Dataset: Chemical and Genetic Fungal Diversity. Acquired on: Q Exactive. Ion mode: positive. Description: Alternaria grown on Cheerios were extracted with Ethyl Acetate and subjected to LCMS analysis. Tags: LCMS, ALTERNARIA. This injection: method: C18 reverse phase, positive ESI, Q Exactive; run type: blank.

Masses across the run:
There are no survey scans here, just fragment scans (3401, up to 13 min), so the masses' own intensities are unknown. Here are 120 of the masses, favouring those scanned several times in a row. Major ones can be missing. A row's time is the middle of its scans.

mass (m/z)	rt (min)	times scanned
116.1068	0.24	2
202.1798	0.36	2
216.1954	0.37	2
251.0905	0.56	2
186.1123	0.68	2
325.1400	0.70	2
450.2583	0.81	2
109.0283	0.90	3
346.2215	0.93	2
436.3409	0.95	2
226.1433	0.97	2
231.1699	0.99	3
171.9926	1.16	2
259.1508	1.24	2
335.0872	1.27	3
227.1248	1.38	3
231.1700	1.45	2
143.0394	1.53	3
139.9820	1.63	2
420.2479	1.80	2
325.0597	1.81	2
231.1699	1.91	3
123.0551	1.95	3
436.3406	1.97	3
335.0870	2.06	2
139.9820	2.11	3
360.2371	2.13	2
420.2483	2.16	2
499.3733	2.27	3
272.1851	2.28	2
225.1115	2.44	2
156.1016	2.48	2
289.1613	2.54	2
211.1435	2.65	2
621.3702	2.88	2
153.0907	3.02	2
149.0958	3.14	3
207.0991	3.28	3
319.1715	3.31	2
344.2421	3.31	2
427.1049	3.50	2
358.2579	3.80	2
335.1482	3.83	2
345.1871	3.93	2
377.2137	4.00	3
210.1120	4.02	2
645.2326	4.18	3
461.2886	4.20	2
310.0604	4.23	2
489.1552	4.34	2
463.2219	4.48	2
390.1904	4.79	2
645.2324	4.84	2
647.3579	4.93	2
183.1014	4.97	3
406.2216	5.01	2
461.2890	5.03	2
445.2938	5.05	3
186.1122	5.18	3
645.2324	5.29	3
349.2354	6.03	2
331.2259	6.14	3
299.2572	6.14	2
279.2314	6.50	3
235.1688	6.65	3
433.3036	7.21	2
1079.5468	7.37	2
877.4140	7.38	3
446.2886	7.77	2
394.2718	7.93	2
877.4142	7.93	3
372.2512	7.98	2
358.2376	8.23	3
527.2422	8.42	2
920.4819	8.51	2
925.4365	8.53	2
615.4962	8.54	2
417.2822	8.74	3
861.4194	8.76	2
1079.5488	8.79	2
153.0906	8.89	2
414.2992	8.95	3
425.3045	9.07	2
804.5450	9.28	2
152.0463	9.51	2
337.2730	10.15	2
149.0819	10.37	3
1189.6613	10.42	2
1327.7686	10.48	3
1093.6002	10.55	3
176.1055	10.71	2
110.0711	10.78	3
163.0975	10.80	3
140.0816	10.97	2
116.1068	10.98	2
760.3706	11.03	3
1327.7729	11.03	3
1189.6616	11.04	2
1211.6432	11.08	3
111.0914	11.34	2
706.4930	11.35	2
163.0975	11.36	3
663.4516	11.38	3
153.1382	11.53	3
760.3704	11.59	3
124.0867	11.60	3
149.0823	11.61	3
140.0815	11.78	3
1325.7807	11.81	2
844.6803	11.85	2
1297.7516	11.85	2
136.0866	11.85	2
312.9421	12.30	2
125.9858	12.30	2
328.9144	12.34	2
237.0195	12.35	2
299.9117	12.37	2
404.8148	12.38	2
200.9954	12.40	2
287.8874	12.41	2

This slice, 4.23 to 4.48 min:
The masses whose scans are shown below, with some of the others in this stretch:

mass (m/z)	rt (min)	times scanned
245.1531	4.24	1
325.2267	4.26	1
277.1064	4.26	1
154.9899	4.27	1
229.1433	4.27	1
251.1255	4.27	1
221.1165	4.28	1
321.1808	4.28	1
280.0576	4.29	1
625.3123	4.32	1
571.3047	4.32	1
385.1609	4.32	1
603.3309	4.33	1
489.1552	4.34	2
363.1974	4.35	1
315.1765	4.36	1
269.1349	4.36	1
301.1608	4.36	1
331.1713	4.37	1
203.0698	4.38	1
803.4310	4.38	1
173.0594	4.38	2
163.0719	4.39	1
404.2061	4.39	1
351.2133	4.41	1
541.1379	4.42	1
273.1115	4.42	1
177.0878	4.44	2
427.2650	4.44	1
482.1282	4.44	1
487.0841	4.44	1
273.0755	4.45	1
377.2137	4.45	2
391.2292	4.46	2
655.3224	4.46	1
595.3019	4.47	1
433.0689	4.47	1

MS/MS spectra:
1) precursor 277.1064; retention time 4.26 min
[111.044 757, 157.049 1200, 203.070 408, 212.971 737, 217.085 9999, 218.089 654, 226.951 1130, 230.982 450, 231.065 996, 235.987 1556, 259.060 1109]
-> Likely formula C15H16O5 ([M+H]+, ion C15H17O5+). (p = 0.91).
Peak formulas, by exact mass: 231.065 = C13H11O4+; 217.085 = C13H13O3+; 203.070 = C12H11O3+; 157.049 = C7H9O4+; 111.044 = C6H7O2+

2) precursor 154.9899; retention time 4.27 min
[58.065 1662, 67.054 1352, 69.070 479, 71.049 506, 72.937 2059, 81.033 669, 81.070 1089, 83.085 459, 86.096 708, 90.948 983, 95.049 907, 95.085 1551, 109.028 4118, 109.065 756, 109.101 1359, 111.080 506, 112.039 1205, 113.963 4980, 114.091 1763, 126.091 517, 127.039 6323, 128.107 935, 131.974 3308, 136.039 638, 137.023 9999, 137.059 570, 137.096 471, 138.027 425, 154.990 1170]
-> Probably not a sample metabolite as such: iron adduct ion, FeC4H7N2O+. (p = 0.93)

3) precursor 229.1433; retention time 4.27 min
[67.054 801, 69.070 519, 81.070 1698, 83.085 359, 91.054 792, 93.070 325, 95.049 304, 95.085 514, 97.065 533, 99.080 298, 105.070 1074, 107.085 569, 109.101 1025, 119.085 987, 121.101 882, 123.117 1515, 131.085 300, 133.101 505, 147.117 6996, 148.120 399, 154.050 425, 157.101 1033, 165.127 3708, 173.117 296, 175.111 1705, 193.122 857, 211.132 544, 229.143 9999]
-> C12H20O4, [M+H]+: FA 12:2;O2 or an isomer (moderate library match).
Peak formulas, by exact mass: 229.143 = precursor; 193.122 = C12H17O2+; 175.111 = C12H15O+; 165.127 = C11H17O+; 157.101 = C12H13+; 147.117 = C11H15+; 133.101 = C10H13+; 123.117 = C9H15+; 121.101 = C9H13+; 119.085 = C9H11+; 109.101 = C8H13+; 107.085 = C8H11+; 105.070 = C8H9+; 99.080 = C6H11O+; 97.065 = C6H9O+; 95.085 = C7H11+; 95.049 = C6H7O+; 93.070 = C7H9+; 91.054 = C7H7+; 83.085 = C6H11+; 81.070 = C6H9+; 69.070 = C5H9+; 67.054 = C5H7+

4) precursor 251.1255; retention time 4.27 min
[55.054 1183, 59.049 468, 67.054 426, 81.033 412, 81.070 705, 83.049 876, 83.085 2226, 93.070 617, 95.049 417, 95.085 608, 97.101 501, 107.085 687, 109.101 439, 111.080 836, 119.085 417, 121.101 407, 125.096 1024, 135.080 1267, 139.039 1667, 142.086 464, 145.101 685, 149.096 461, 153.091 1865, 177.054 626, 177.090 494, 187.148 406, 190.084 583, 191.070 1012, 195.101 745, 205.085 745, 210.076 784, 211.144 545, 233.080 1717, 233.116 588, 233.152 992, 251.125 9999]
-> Comes out with scan 3, and together they fit one molecule, C12H20O4, as [M+H]+ there and [M+Na]+ here. The ion is then C12H20NaO4+.
Peak formulas, by exact mass: 251.125 = precursor; 195.101 = C11H15O3+; 177.090 = C11H13O2+; 153.091 = C9H13O2+; 149.096 = C10H13O+; 145.101 = C11H13+; 139.039 = C7H7O3+; 135.080 = C9H11O+; 125.096 = C8H13O+; 121.101 = C9H13+; 119.085 = C9H11+; 111.080 = C7H11O+; 109.101 = C8H13+; 107.085 = C8H11+; 97.101 = C7H13+; 95.085 = C7H11+; 95.049 = C6H7O+; 93.070 = C7H9+; 83.085 = C6H11+; 83.049 = C5H7O+; 81.070 = C6H9+; 81.033 = C5H5O+; 67.054 = C5H7+; 59.049 = C3H7O+; 55.054 = C4H7+

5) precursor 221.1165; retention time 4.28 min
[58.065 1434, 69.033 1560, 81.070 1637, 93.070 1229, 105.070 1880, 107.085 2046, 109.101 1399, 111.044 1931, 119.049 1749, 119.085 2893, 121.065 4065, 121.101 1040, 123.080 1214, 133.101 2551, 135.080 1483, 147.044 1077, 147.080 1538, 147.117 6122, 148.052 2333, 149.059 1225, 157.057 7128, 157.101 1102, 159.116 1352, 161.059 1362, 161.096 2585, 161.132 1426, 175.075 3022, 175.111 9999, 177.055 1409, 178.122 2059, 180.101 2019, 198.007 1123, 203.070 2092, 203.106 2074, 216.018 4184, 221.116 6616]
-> Likely formula C13H16O3 ([M+H]+, ion C13H17O3+). (p = 0.79).
Peak formulas, by exact mass: 221.116 = precursor; 203.106 = C13H15O2+; 177.055 = C10H9O3+; 175.111 = C12H15O+; 175.075 = C11H11O2+; 161.096 = C11H13O+; 161.059 = C10H9O2+; 159.116 = C12H15+; 157.101 = C12H13+; 149.059 = C9H9O2+; 148.052 = C9H8O2+•; 147.117 = C11H15+; 147.080 = C10H11O+; 147.044 = C9H7O2+; 135.080 = C9H11O+; 133.101 = C10H13+; 123.080 = C8H11O+; 121.101 = C9H13+; 121.065 = C8H9O+; 119.085 = C9H11+; 119.049 = C8H7O+; 111.044 = C6H7O2+; 109.101 = C8H13+; 107.085 = C8H11+; 105.070 = C8H9+; 93.070 = C7H9+; 81.070 = C6H9+; 69.033 = C4H5O+

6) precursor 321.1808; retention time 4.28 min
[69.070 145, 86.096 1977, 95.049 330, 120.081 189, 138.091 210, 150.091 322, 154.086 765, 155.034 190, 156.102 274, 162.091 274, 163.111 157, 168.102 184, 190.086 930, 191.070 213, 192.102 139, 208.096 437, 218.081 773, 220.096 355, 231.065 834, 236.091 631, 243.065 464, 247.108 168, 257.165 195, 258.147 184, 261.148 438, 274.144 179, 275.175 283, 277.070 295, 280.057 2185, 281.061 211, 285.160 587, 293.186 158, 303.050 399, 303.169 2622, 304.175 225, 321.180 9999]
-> Reads as metal adduct ion. (p = 0.55)

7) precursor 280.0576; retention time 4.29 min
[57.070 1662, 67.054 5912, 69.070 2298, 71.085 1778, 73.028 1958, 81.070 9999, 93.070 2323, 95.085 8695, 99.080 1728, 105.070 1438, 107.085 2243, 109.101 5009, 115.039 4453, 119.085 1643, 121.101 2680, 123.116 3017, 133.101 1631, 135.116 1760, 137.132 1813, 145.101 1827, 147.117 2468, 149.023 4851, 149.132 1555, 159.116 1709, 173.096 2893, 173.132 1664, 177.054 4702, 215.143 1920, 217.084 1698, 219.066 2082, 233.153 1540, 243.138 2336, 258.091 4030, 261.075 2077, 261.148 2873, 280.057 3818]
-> Ion formula C14H11NNaO4+; adduct and structure open. Another ion of the same compound would help confirm this.

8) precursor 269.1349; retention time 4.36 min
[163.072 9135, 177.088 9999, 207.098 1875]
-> Unassigned.

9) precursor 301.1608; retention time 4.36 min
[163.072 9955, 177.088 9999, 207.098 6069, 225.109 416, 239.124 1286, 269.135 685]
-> Likely formula C11H20N6O4 ([M+H]+, ion C11H21N6O4+). (p = 0.90).
Peak formulas, by exact mass: 269.135 = C10H17N6O3+; 239.124 = C9H15N6O2+; 225.109 = C8H13N6O2+; 207.098 = C8H11N6O+; 163.072 = C6H7N6+
Possible structures (probability): COCNc1nc(N(CO)COC)nc(N(CO)COC)n1 as [M+H-H2O]+: 0.18; COCNc1nc(NC(C)=O)nc(N(COC)COC)n1 as [M+H]+: 0.07; COCN(CO)c1nc(NCO)nc(N(COC)COC)n1 as [M+H-H2O]+: 0.06; COCNc1nc(N(C)COC)nc(N(C=O)COC)n1 as [M+H]+: 0.04; not listed: 0.65

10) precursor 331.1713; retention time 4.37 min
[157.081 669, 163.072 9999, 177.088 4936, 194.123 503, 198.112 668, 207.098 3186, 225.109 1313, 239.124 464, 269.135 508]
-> Best ion formula, uncertain: C12H23N6O5+. (p = 0.78).
Peak formulas, by exact mass: 269.135 = C10H17N6O3+; 239.124 = C9H15N6O2+; 225.109 = C8H13N6O2+; 177.088 = C7H9N6+; 163.072 = C6H7N6+
Possible structures (probability): COCN(COC)c1nc(NC=O)nc(N(COC)COC)n1 as [M+H]+: 0.08; COCN(CO)c1nc(N(CO)COC)nc(N(CO)COC)n1 as [M+H-H2O]+: 0.06; COCN(CO)c1nc(N(CO)CO)nc(N(COC)COC)n1 as [M+H-H2O]+: 0.03; not listed: 0.83

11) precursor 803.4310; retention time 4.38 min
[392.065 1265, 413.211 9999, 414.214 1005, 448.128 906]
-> Likely Hexa(methoxymethyl)melamine, COCN(COC)c1nc(N(COC)COC)nc(N(COC)COC)n1 (C15H30N6O6, [2M+Na]+). Another ion of the same compound would help confirm this. (p = 0.83)

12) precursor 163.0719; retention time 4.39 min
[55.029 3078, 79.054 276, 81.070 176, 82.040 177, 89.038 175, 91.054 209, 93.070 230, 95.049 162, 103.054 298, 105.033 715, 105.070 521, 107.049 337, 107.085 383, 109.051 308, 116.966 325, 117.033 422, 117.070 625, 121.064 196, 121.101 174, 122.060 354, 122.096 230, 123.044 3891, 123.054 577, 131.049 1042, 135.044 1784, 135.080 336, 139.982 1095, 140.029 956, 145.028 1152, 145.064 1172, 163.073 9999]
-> Fragments with one fitting formula: 121.064 C8H9O+, 109.051 C4H5N4+, 107.085 C8H11+, 107.049 C7H7O+, 93.070 C7H9+, 91.054 C7H7+, 79.054 C6H7+, 55.029 C2H3N2+.

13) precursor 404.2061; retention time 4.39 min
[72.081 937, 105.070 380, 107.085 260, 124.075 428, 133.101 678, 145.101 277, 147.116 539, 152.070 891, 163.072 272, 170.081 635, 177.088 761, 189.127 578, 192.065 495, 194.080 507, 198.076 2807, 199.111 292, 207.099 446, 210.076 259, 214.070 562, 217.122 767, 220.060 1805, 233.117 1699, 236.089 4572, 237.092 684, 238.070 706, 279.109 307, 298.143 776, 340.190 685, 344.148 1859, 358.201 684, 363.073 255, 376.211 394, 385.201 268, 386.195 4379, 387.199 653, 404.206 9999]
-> Likely formula C22H29NO6 ([M+H]+, ion C22H30NO6+). (p = 0.92).
Peak formulas, by exact mass: 404.206 = precursor; 386.195 = C22H28NO5+; 376.211 = C21H30NO5+; 358.201 = C21H28NO4+; 344.148 = C19H22NO5+; 340.190 = C21H26NO3+; 298.143 = C18H20NO3+; 238.070 = C11H12NO5+; 233.117 = C14H17O3+; 220.060 = C11H10NO4+; 217.122 = C14H17O2+; 214.070 = C9H12NO5+; 210.076 = C10H12NO4+; 199.111 = C14H15O+; 198.076 = C9H12NO4+; 194.080 = C10H12NO3+; 192.065 = C10H10NO3+; 189.127 = C13H17O+; 170.081 = C8H12NO3+; 152.070 = C8H10NO2+; 147.116 = C11H15+; 145.101 = C11H13+; 133.101 = C10H13+; 124.075 = C7H10NO+; 107.085 = C8H11+; 105.070 = C8H9+; 72.081 = C4H10N+

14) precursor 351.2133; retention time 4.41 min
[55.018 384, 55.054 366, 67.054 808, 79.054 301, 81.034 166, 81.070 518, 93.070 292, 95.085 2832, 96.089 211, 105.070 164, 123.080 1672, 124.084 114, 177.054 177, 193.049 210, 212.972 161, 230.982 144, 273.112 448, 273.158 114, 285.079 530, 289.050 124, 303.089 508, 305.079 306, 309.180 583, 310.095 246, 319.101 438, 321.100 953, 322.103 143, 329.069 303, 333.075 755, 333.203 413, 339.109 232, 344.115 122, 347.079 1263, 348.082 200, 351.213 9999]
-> Likely formula C18H32O5 ([M+Na]+, ion C18H32NaO5+). This scan alone may not settle the call. (p = 0.89).
Peak formulas, by exact mass: 351.213 = precursor; 333.203 = C18H30NaO4+; 123.080 = C8H11O+; 105.070 = C8H9+; 95.085 = C7H11+; 93.070 = C7H9+; 81.070 = C6H9+; 81.034 = C5H5O+; 79.054 = C6H7+; 67.054 = C5H7+; 55.054 = C4H7+; 55.018 = C3H3O+

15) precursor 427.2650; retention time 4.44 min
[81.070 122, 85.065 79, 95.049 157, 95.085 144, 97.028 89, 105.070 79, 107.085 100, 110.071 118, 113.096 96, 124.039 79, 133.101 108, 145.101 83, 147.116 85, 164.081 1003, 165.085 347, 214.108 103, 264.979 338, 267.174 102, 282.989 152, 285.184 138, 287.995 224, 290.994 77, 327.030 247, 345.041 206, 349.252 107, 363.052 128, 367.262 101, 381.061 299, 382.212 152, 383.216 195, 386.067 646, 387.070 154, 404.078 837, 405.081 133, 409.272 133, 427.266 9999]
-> Fragments with one fitting formula: 147.116 C11H15+, 145.101 C11H13+, 133.101 C10H13+, 124.039 C6H6NO2+, 113.096 C7H13O+, 110.071 C5H8N3+, 107.085 C8H11+, 105.070 C8H9+, 97.028 C5H5O2+, 95.085 C7H11+, 95.049 C6H7O+, 85.065 C5H9O+, 81.070 C6H9+.

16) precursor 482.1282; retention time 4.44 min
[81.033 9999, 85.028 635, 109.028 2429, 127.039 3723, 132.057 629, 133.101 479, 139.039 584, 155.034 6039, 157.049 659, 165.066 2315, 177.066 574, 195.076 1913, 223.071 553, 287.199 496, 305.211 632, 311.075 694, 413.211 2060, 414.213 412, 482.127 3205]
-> Best ion formula, uncertain: C21H24NO12+. (p = 0.53).
Peak formulas, by exact mass: 482.127 = precursor; 311.075 = C14H15O8+; 157.049 = C7H9O4+; 155.034 = C7H7O4+; 139.039 = C7H7O3+; 133.101 = C10H13+; 127.039 = C6H7O3+; 109.028 = C6H5O2+; 85.028 = C4H5O2+; 81.033 = C5H5O+
Possible structures for C21H20O12 [M+NH4]+ (probability): O=C(OC1CC(O)(C(=O)O)CC(OC(=O)c2ccc(O)c(O)c2)C1O)c1ccc(O)c(O)c1: 0.09; O=C(OC1CC(O)(C(=O)O)CC(O)C1OC(=O)c1ccc(O)c(O)c1)c1ccc(O)c(O)c1: 0.06; not listed: 0.85

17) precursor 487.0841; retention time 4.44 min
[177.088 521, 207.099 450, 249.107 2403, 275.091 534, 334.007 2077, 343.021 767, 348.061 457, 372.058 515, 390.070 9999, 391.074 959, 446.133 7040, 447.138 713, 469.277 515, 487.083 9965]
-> Best ion formula, uncertain: C20H16F5N4O3S+. (p = 0.59).
Peak formulas, by exact mass: 487.083 = precursor; 343.021 = C16H8F5OS+; 275.091 = C11H11F4N4+; 249.107 = C18H14F+; 177.088 = C9H12F3+

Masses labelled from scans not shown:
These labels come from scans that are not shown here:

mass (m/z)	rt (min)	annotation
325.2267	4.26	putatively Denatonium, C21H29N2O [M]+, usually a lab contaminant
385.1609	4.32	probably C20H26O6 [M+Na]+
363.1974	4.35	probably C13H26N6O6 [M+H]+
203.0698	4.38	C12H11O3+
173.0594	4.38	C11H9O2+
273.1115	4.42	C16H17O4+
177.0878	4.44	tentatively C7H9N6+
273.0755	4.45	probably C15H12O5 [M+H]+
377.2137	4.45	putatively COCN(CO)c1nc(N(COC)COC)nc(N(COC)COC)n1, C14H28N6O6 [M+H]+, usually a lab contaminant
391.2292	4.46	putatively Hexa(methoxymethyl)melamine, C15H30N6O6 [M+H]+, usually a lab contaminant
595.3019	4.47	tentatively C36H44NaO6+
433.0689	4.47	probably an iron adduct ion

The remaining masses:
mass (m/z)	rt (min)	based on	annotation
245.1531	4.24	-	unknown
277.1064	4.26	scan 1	probably C15H16O5 [M+H]+
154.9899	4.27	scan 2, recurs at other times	probably an iron adduct ion (perhaps background, or a peak's tail)
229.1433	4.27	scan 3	tentatively FA 12:2;O2 or an isomer, C12H20O4 [M+H]+
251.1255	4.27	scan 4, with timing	probably [M+Na]+ of the molecule that gives 229.1433 (tentatively FA 12:2;O2 or an isomer)
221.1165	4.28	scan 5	probably C13H16O3 [M+H]+
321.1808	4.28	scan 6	probably a metal adduct ion
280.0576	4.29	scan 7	probably C14H11NNaO4+
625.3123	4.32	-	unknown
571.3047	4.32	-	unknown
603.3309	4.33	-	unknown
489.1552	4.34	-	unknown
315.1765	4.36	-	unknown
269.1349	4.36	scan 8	unknown
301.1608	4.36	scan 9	probably C11H20N6O4 [M+H]+
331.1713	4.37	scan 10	tentatively C12H23N6O5+
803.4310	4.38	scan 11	likely Hexa(methoxymethyl)melamine, C15H30N6O6 [2M+Na]+, usually a lab contaminant
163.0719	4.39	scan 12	unknown
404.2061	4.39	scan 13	probably C22H29NO6 [M+H]+
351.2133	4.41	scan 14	probably C18H32O5 [M+Na]+
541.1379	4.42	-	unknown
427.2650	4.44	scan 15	unknown
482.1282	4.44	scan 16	tentatively C21H24NO12+
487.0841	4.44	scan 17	tentatively C20H16F5N4O3S+
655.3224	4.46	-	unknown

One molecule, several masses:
- At 4.27 min, 2 masses probably come from one molecule, tentatively FA 12:2;O2 or an isomer (C12H20O4): 229.1433 [M+H]+ and 251.1255 [M+Na]+.